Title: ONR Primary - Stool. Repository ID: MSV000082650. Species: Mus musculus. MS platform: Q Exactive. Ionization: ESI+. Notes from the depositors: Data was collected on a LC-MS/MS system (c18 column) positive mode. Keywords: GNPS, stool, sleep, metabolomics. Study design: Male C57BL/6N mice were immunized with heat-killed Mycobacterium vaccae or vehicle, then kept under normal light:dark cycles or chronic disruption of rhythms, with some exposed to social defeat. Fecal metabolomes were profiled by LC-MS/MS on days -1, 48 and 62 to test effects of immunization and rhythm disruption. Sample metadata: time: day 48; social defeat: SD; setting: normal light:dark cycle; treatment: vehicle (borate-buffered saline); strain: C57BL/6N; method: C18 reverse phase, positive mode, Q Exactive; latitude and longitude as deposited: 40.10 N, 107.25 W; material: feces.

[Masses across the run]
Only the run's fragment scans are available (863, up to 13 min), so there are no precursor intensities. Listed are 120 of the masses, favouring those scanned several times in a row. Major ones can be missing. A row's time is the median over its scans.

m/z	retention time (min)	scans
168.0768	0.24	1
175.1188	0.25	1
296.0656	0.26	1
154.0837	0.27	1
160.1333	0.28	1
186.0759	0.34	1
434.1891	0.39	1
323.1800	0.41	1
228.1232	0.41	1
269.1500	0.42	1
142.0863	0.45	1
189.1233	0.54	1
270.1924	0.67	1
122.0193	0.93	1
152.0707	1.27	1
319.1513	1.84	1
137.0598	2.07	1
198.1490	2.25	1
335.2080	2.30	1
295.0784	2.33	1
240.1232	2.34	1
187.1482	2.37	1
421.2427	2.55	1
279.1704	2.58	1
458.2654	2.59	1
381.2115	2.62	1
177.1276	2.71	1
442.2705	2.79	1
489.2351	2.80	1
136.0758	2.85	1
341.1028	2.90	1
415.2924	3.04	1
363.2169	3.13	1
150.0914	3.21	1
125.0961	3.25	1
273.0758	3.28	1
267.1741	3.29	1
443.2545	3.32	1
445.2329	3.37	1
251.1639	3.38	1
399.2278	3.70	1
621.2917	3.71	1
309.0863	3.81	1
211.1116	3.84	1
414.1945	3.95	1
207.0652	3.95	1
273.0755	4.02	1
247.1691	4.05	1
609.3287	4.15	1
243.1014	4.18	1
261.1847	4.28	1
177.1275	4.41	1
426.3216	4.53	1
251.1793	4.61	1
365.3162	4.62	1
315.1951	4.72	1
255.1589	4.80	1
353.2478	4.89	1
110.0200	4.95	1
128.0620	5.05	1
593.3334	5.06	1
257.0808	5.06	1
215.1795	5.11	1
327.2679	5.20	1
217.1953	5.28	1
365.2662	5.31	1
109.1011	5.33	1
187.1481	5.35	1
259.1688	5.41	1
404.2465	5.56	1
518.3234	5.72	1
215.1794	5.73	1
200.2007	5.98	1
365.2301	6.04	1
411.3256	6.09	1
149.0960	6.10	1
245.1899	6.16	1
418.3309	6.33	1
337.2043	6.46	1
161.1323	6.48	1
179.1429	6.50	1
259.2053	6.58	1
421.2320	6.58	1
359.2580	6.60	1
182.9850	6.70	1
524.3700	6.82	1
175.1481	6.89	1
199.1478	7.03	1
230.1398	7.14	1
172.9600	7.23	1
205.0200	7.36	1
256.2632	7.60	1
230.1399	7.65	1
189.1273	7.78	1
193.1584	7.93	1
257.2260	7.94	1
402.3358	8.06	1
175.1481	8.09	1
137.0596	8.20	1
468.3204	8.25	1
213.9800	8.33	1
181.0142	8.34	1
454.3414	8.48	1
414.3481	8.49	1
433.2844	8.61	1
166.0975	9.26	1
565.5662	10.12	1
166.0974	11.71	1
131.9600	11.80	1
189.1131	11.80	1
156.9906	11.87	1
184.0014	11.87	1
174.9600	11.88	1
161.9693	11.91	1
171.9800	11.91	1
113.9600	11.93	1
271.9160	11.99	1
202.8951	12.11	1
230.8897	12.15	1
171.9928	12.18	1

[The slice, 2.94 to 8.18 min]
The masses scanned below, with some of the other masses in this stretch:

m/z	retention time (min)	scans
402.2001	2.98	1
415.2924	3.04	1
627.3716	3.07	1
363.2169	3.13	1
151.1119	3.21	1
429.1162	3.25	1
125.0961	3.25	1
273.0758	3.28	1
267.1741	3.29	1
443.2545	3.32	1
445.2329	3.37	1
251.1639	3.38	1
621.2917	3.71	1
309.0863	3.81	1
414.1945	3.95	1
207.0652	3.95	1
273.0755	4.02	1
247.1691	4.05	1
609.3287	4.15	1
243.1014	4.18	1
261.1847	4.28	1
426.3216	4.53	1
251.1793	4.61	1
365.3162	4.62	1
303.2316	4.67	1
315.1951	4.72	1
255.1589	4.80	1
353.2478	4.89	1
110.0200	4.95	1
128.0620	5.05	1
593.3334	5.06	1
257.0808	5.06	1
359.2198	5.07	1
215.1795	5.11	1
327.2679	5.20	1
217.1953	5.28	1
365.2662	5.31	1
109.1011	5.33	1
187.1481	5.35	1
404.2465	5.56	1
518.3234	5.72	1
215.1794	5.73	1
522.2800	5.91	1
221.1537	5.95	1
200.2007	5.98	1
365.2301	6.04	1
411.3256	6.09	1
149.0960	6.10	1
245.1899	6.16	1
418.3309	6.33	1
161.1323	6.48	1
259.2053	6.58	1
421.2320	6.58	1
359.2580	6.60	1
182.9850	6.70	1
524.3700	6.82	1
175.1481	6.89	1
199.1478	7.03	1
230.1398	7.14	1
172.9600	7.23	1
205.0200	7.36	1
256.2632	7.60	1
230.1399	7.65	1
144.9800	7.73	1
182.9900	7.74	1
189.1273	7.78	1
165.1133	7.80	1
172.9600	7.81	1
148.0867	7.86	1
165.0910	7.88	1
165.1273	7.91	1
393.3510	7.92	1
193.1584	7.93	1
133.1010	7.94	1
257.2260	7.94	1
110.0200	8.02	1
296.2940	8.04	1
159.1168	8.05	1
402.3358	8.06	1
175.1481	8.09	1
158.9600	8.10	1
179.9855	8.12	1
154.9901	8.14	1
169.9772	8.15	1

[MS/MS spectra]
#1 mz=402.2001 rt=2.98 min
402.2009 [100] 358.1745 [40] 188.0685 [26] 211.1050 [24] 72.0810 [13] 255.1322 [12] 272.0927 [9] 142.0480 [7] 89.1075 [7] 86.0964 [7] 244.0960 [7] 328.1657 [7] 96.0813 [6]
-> Likely formula C19H29N3O5 ([M+Na]+, ion C19H29N3NaO5+). Likely class: Polypeptides.
Chance of each structure for C19H29N3O5 [M+Na]+:
Thr-Ile-Phe, CCC(C)C(NC(=O)C(N)C(C)O)C(=O)NC(Cc1ccccc1)C(=O)O 0.11
other 0.89
Peaks:
402.2009: C19H29N3NaO5+ (precursor)
328.1657: C18H22N3O3+
255.1322: C10H20N2NaO4+
244.0960: C14H14NO3+
211.1050: C8H16N2NaO3+
188.0685: C9H11NNaO2+
142.0480: C4H9NNaO3+
96.0813: C6H10N+
89.1075: C4H13N2+
86.0964: C5H12N+
72.0810: C4H10N+

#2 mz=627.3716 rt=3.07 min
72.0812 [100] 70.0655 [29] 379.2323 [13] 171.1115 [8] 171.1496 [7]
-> Likely formula C29H50N6O9 ([M+H]+, ion C29H51N6O9+). A better scan would help confirm this.
Peaks:
171.1496: C9H19N2O+
72.0812: C4H10N+
70.0655: C4H8N+

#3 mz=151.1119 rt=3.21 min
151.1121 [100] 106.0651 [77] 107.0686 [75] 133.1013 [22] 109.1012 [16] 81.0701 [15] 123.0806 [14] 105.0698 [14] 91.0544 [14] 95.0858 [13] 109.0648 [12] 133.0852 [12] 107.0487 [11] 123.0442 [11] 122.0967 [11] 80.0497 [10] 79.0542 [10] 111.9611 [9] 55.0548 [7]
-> Likely formula C10H14O ([M+H]+, ion C10H15O+).

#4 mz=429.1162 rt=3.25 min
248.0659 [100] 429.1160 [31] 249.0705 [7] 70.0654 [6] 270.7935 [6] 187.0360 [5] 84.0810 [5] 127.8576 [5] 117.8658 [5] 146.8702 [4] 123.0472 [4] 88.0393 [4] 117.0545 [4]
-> Tentative composition C20H22NaO9+. A better scan would help confirm this.
Peaks:
429.1160: C20H22NaO9+ (precursor)
248.0659: C11H13NaO5+•
187.0360: C9H8NaO3+

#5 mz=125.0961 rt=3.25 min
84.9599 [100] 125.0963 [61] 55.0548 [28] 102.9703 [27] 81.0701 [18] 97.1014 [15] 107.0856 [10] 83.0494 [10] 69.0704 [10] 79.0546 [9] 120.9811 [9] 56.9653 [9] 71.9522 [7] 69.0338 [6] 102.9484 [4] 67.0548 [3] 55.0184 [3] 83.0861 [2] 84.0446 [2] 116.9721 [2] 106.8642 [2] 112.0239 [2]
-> Likely formula C8H12O ([M+H]+, ion C8H13O+).

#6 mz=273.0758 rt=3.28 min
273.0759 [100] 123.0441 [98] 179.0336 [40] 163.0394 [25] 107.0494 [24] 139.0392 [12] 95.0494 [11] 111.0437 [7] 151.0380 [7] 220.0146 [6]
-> [M+H]+ of C15H12O5; a weak lead is BIDD:ER0071, O=C1c2c(O)cc(O)cc2OCC1c1ccc(O)cc1 or something close to it. Likely class: Isoflavonoids.
Chance of each structure for C15H12O5 [M+H]+:
BIDD:ER0071, O=C1c2c(O)cc(O)cc2OCC1c1ccc(O)cc1 0.30
6-Hydroxydihydrodaidzein, O=C1c2cc(O)c(O)cc2OCC1c1ccc(O)cc1 0.18
8-Hydroxydihydrodaidzein, O=C1c2ccc(O)c(O)c2OCC1c1ccc(O)cc1 0.05
7,8-dihydroxy-3-(4-hydroxyphenyl)-3,4-dihydrochromen-2-one, O=C1Oc2c(ccc(O)c2O)CC1c1ccc(O)cc1 0.04
other 0.43
Peaks:
273.0759: C15H13O5+ (precursor)
179.0336: C9H7O4+
163.0394: C9H7O3+
139.0392: C7H7O3+
123.0441: C7H7O2+
111.0437: C6H7O2+
107.0494: C7H7O+
95.0494: C6H7O+

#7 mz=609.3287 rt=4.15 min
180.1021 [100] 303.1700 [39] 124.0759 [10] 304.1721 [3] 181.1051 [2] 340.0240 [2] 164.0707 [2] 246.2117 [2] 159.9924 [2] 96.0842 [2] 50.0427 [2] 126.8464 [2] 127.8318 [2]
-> Tentative composition C33H45N4O7+.
Peaks:
303.1700: C17H23N2O3+
180.1021: C10H14NO2+
124.0759: C7H10NO+

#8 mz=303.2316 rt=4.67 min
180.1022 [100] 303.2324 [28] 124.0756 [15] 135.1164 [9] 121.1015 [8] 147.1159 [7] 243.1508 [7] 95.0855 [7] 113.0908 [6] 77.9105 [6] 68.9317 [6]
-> Tentative composition C20H31O2+. The call may need more than this one scan. Some main peaks are unassigned, so the spectrum may be mixed.

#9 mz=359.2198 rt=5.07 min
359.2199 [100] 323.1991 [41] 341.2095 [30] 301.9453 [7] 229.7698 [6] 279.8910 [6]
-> Tentative composition C20H32NaO4+.
Peaks:
359.2199: C20H32NaO4+ (precursor)
341.2095: C20H30NaO3+

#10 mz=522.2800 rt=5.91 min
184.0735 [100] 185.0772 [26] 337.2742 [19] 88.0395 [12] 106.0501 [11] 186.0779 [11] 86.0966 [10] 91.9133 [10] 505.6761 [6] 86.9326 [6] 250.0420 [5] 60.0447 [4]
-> Tentative composition C22H46NNaO9P+. Another ion of the same compound would help confirm this.
Peaks:
337.2742: C21H37O3+
106.0501: C3H8NO3+
88.0395: C3H6NO2+
86.0966: C5H12N+
60.0447: C2H6NO+

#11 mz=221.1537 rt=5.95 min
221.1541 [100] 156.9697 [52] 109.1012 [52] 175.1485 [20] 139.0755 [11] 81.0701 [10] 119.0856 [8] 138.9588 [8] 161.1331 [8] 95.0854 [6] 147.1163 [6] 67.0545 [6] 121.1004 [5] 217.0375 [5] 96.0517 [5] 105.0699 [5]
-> Ion formula C14H21O2+; adduct and structure open.
Peaks:
221.1541: C14H21O2+ (precursor)
175.1485: C13H19+
161.1331: C12H17+
147.1163: C11H15+
139.0755: C8H11O2+
121.1004: C9H13+
119.0856: C9H11+
109.1012: C8H13+
105.0699: C8H9+
95.0854: C7H11+
81.0701: C6H9+
67.0545: C5H7+

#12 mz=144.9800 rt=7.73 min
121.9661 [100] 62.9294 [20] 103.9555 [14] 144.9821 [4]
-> Reads as inorganic or metal-containing ion. A better scan would help confirm this.

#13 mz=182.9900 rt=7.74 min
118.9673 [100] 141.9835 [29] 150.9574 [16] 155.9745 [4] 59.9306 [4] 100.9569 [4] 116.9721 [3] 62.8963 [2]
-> Reads as inorganic or metal-containing ion.

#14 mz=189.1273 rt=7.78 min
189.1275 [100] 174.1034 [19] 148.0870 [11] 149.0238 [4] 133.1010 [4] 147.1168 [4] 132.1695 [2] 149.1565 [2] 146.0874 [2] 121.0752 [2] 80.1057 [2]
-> Tentative composition C13H17O+.
Peaks:
189.1275: C13H17O+ (precursor)
174.1034: C12H14O+•
147.1168: C11H15+
133.1010: C10H13+

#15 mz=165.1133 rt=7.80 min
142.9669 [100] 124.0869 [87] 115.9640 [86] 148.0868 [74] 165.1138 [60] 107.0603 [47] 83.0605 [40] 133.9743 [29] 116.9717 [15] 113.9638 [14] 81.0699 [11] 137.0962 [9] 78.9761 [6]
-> Tentative composition C8H13N4+.
Peaks:
165.1138: C8H13N4+ (precursor)
148.0868: C8H10N3+
124.0869: C6H10N3+
107.0603: C6H7N2+
83.0605: C4H7N2+
81.0699: C6H9+

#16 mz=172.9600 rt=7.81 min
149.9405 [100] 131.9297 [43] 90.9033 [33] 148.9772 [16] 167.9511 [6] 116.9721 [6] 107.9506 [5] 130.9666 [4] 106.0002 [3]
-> Reads as inorganic or metal-containing ion.

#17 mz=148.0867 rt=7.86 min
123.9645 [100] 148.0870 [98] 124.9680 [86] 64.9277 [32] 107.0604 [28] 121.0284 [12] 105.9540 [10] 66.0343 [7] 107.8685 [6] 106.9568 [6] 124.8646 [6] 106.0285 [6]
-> Tentative composition C8H10N3+. Some main peaks are unassigned, so the spectrum may be mixed.

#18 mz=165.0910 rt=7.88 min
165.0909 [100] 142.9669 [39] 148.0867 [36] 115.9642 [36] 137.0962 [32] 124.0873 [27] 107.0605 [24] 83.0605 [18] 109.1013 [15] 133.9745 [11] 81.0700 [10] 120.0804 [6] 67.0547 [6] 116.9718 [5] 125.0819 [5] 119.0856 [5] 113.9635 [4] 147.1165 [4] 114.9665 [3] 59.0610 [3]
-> Mass differences fit CO to 137.0962, CH2O2 to 119.0856. Fragments with one fitting formula: 148.0867 C8H10N3+, 137.0962 C9H13O+, 120.0804 C8H10N+, 119.0856 C9H11+, 109.1013 C8H13+, 107.0605 C6H7N2+, 81.0700 C6H9+, 67.0547 C5H7+, 59.0610 C2H7N2+.

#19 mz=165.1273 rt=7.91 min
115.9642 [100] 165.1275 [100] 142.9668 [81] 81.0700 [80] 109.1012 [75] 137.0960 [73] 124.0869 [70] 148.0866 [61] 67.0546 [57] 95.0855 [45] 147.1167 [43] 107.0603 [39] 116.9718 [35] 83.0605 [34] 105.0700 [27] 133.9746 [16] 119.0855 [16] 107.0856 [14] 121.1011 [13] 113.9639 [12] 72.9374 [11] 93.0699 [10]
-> Tentative composition C11H17O+. Another ion of the same compound would help confirm this.

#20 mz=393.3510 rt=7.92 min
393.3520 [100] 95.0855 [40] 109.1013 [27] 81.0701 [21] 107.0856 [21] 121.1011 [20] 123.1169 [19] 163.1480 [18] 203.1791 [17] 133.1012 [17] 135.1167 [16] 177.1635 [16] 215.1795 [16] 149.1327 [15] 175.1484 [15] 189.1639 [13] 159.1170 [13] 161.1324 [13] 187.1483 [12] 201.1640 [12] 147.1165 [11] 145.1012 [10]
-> Tentative composition C29H45+.
Peaks:
393.3520: C29H45+ (precursor)
215.1795: C16H23+
203.1791: C15H23+
201.1640: C15H21+
189.1639: C14H21+
187.1483: C14H19+
177.1635: C13H21+
175.1484: C13H19+
163.1480: C12H19+
161.1324: C12H17+
159.1170: C12H15+
149.1327: C11H17+
147.1165: C11H15+
145.1012: C11H13+
135.1167: C10H15+
133.1012: C10H13+
123.1169: C9H15+
121.1011: C9H13+
109.1013: C8H13+
107.0856: C8H11+
95.0855: C7H11+
81.0701: C6H9+

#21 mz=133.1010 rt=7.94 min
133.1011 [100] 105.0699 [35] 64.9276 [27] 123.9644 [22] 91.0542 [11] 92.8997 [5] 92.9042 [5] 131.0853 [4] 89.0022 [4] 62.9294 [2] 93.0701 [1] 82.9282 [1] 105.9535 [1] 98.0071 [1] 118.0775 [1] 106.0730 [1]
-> Ion formula C10H13+; adduct and structure open.

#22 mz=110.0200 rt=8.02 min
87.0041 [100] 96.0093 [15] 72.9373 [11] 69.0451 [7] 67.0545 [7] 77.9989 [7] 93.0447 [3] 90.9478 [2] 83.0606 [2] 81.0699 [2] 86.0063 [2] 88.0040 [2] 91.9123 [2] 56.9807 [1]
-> Unknown.

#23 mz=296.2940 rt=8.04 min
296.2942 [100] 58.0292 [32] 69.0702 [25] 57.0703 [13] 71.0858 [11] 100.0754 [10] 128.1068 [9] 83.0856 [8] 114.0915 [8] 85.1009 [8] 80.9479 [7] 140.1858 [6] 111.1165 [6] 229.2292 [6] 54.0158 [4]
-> A weak lead: FA 18:1 amide of methylamine, C19H37NO, [M+H]+.
Peaks:
296.2942: C19H38NO+ (precursor)
128.1068: C7H14NO+
114.0915: C6H12NO+
111.1165: C8H15+
100.0754: C5H10NO+
85.1009: C6H13+
83.0856: C6H11+
71.0858: C5H11+
69.0702: C5H9+
58.0292: C2H4NO+
57.0703: C4H9+

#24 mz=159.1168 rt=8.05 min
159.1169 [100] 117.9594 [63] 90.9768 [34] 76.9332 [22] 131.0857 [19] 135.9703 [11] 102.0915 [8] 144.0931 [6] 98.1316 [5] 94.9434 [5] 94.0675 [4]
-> Ion formula C12H15+; adduct and structure open. A better scan would help confirm this. Some main peaks are unassigned, so the spectrum may be mixed.

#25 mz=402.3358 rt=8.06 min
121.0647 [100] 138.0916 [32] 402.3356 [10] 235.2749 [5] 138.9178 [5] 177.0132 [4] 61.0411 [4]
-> A weak lead: FA 18:1 amide of tyramine, C26H43NO2, [M+H]+.
Peaks:
402.3356: C26H44NO2+ (precursor)
138.0916: C8H12NO+
121.0647: C8H9O+

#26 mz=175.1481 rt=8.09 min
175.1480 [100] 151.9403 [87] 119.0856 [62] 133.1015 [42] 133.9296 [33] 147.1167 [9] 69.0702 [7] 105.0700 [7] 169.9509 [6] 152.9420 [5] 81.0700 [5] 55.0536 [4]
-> Ion formula C13H19+; adduct and structure open.

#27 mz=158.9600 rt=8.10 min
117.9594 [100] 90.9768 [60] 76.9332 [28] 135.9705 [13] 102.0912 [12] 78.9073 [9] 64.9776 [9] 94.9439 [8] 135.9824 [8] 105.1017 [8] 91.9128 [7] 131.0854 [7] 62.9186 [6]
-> Reads as inorganic or metal-containing ion.

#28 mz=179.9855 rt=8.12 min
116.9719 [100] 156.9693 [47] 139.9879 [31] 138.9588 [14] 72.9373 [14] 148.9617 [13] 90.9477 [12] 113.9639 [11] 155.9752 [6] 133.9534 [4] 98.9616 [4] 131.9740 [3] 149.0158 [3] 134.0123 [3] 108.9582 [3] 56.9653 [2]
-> Reads as iron adduct ion (FeC5H6N3O+).

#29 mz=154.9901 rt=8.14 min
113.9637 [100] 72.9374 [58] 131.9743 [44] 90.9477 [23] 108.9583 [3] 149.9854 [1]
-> Reads as inorganic or metal-containing ion.

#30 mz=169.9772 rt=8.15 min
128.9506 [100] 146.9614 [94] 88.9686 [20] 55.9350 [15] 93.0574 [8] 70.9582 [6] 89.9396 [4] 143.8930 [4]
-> Reads as inorganic or metal-containing ion.

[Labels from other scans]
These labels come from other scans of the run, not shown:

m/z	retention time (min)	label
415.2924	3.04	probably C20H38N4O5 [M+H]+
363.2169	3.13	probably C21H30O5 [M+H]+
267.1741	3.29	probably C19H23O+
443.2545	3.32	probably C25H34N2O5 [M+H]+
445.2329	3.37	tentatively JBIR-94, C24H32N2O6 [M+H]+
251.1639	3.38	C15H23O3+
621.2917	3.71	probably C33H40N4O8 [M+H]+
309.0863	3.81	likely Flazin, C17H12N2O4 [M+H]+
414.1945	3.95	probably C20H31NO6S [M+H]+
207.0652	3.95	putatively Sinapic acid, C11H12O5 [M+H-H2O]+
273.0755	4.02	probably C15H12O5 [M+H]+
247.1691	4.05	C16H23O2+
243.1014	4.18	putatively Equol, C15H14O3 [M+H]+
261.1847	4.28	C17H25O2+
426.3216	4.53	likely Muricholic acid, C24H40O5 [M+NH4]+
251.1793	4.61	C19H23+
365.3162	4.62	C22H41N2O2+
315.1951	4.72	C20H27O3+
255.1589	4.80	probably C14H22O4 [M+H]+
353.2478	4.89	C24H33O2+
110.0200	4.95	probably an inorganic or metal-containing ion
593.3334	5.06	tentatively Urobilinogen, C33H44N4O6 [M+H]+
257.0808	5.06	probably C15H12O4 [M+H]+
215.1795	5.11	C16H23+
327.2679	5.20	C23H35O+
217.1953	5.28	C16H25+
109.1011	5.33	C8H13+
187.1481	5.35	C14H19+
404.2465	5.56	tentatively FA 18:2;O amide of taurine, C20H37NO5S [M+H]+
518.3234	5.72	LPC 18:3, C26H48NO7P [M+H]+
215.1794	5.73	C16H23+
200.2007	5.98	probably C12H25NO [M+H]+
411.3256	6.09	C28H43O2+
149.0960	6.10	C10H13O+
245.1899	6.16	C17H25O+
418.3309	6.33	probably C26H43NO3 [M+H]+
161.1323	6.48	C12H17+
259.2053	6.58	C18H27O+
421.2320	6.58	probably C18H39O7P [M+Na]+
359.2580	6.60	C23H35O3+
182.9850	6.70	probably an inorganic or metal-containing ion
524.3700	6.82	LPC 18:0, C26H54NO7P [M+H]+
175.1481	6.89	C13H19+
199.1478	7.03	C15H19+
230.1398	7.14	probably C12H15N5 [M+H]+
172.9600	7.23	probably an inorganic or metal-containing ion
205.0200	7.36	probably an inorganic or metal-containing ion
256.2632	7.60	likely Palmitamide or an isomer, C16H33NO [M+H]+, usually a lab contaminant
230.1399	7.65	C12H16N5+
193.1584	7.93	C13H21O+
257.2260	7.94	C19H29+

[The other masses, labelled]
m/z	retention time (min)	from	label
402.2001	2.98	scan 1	probably C19H29N3O5 [M+Na]+
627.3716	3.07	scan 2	probably C29H50N6O9 [M+H]+
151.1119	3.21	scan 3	probably C10H14O [M+H]+
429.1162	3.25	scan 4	tentatively C20H22NaO9+
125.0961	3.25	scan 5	probably C8H12O [M+H]+
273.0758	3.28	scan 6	tentatively BIDD:ER0071 or an isomer, C15H12O5 [M+H]+
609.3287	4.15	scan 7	tentatively C33H45N4O7+
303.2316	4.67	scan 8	tentatively C20H31O2+ (the spectrum may be mixed)
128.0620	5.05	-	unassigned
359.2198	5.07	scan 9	tentatively C20H32NaO4+
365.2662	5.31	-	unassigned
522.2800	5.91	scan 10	tentatively C22H46NNaO9P+
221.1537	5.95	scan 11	C14H21O2+
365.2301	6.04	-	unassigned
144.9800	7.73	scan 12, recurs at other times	probably an inorganic or metal-containing ion (perhaps background, or a peak's tail)
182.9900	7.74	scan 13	probably an inorganic or metal-containing ion
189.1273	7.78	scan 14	tentatively C13H17O+
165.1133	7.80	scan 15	tentatively C8H13N4+
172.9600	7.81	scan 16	probably an inorganic or metal-containing ion
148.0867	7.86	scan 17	tentatively C8H10N3+ (the spectrum may be mixed)
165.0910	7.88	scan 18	unassigned
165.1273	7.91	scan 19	tentatively C11H17O+
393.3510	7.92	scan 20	tentatively C29H45+
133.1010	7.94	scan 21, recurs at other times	probably C10H13+ (perhaps background, or a peak's tail)
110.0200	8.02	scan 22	unassigned
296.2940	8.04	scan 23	tentatively FA 18:1 amide of methylamine, C19H37NO [M+H]+
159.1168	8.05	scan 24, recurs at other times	probably C12H15+ (the spectrum may be mixed) (perhaps background, or a peak's tail)
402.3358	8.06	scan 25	tentatively FA 18:1 amide of tyramine, C26H43NO2 [M+H]+
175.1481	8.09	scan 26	probably C13H19+
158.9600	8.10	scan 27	probably an inorganic or metal-containing ion
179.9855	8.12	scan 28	probably an iron adduct ion
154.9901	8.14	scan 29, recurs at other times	probably an inorganic or metal-containing ion (perhaps background, or a peak's tail)
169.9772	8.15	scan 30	probably an inorganic or metal-containing ion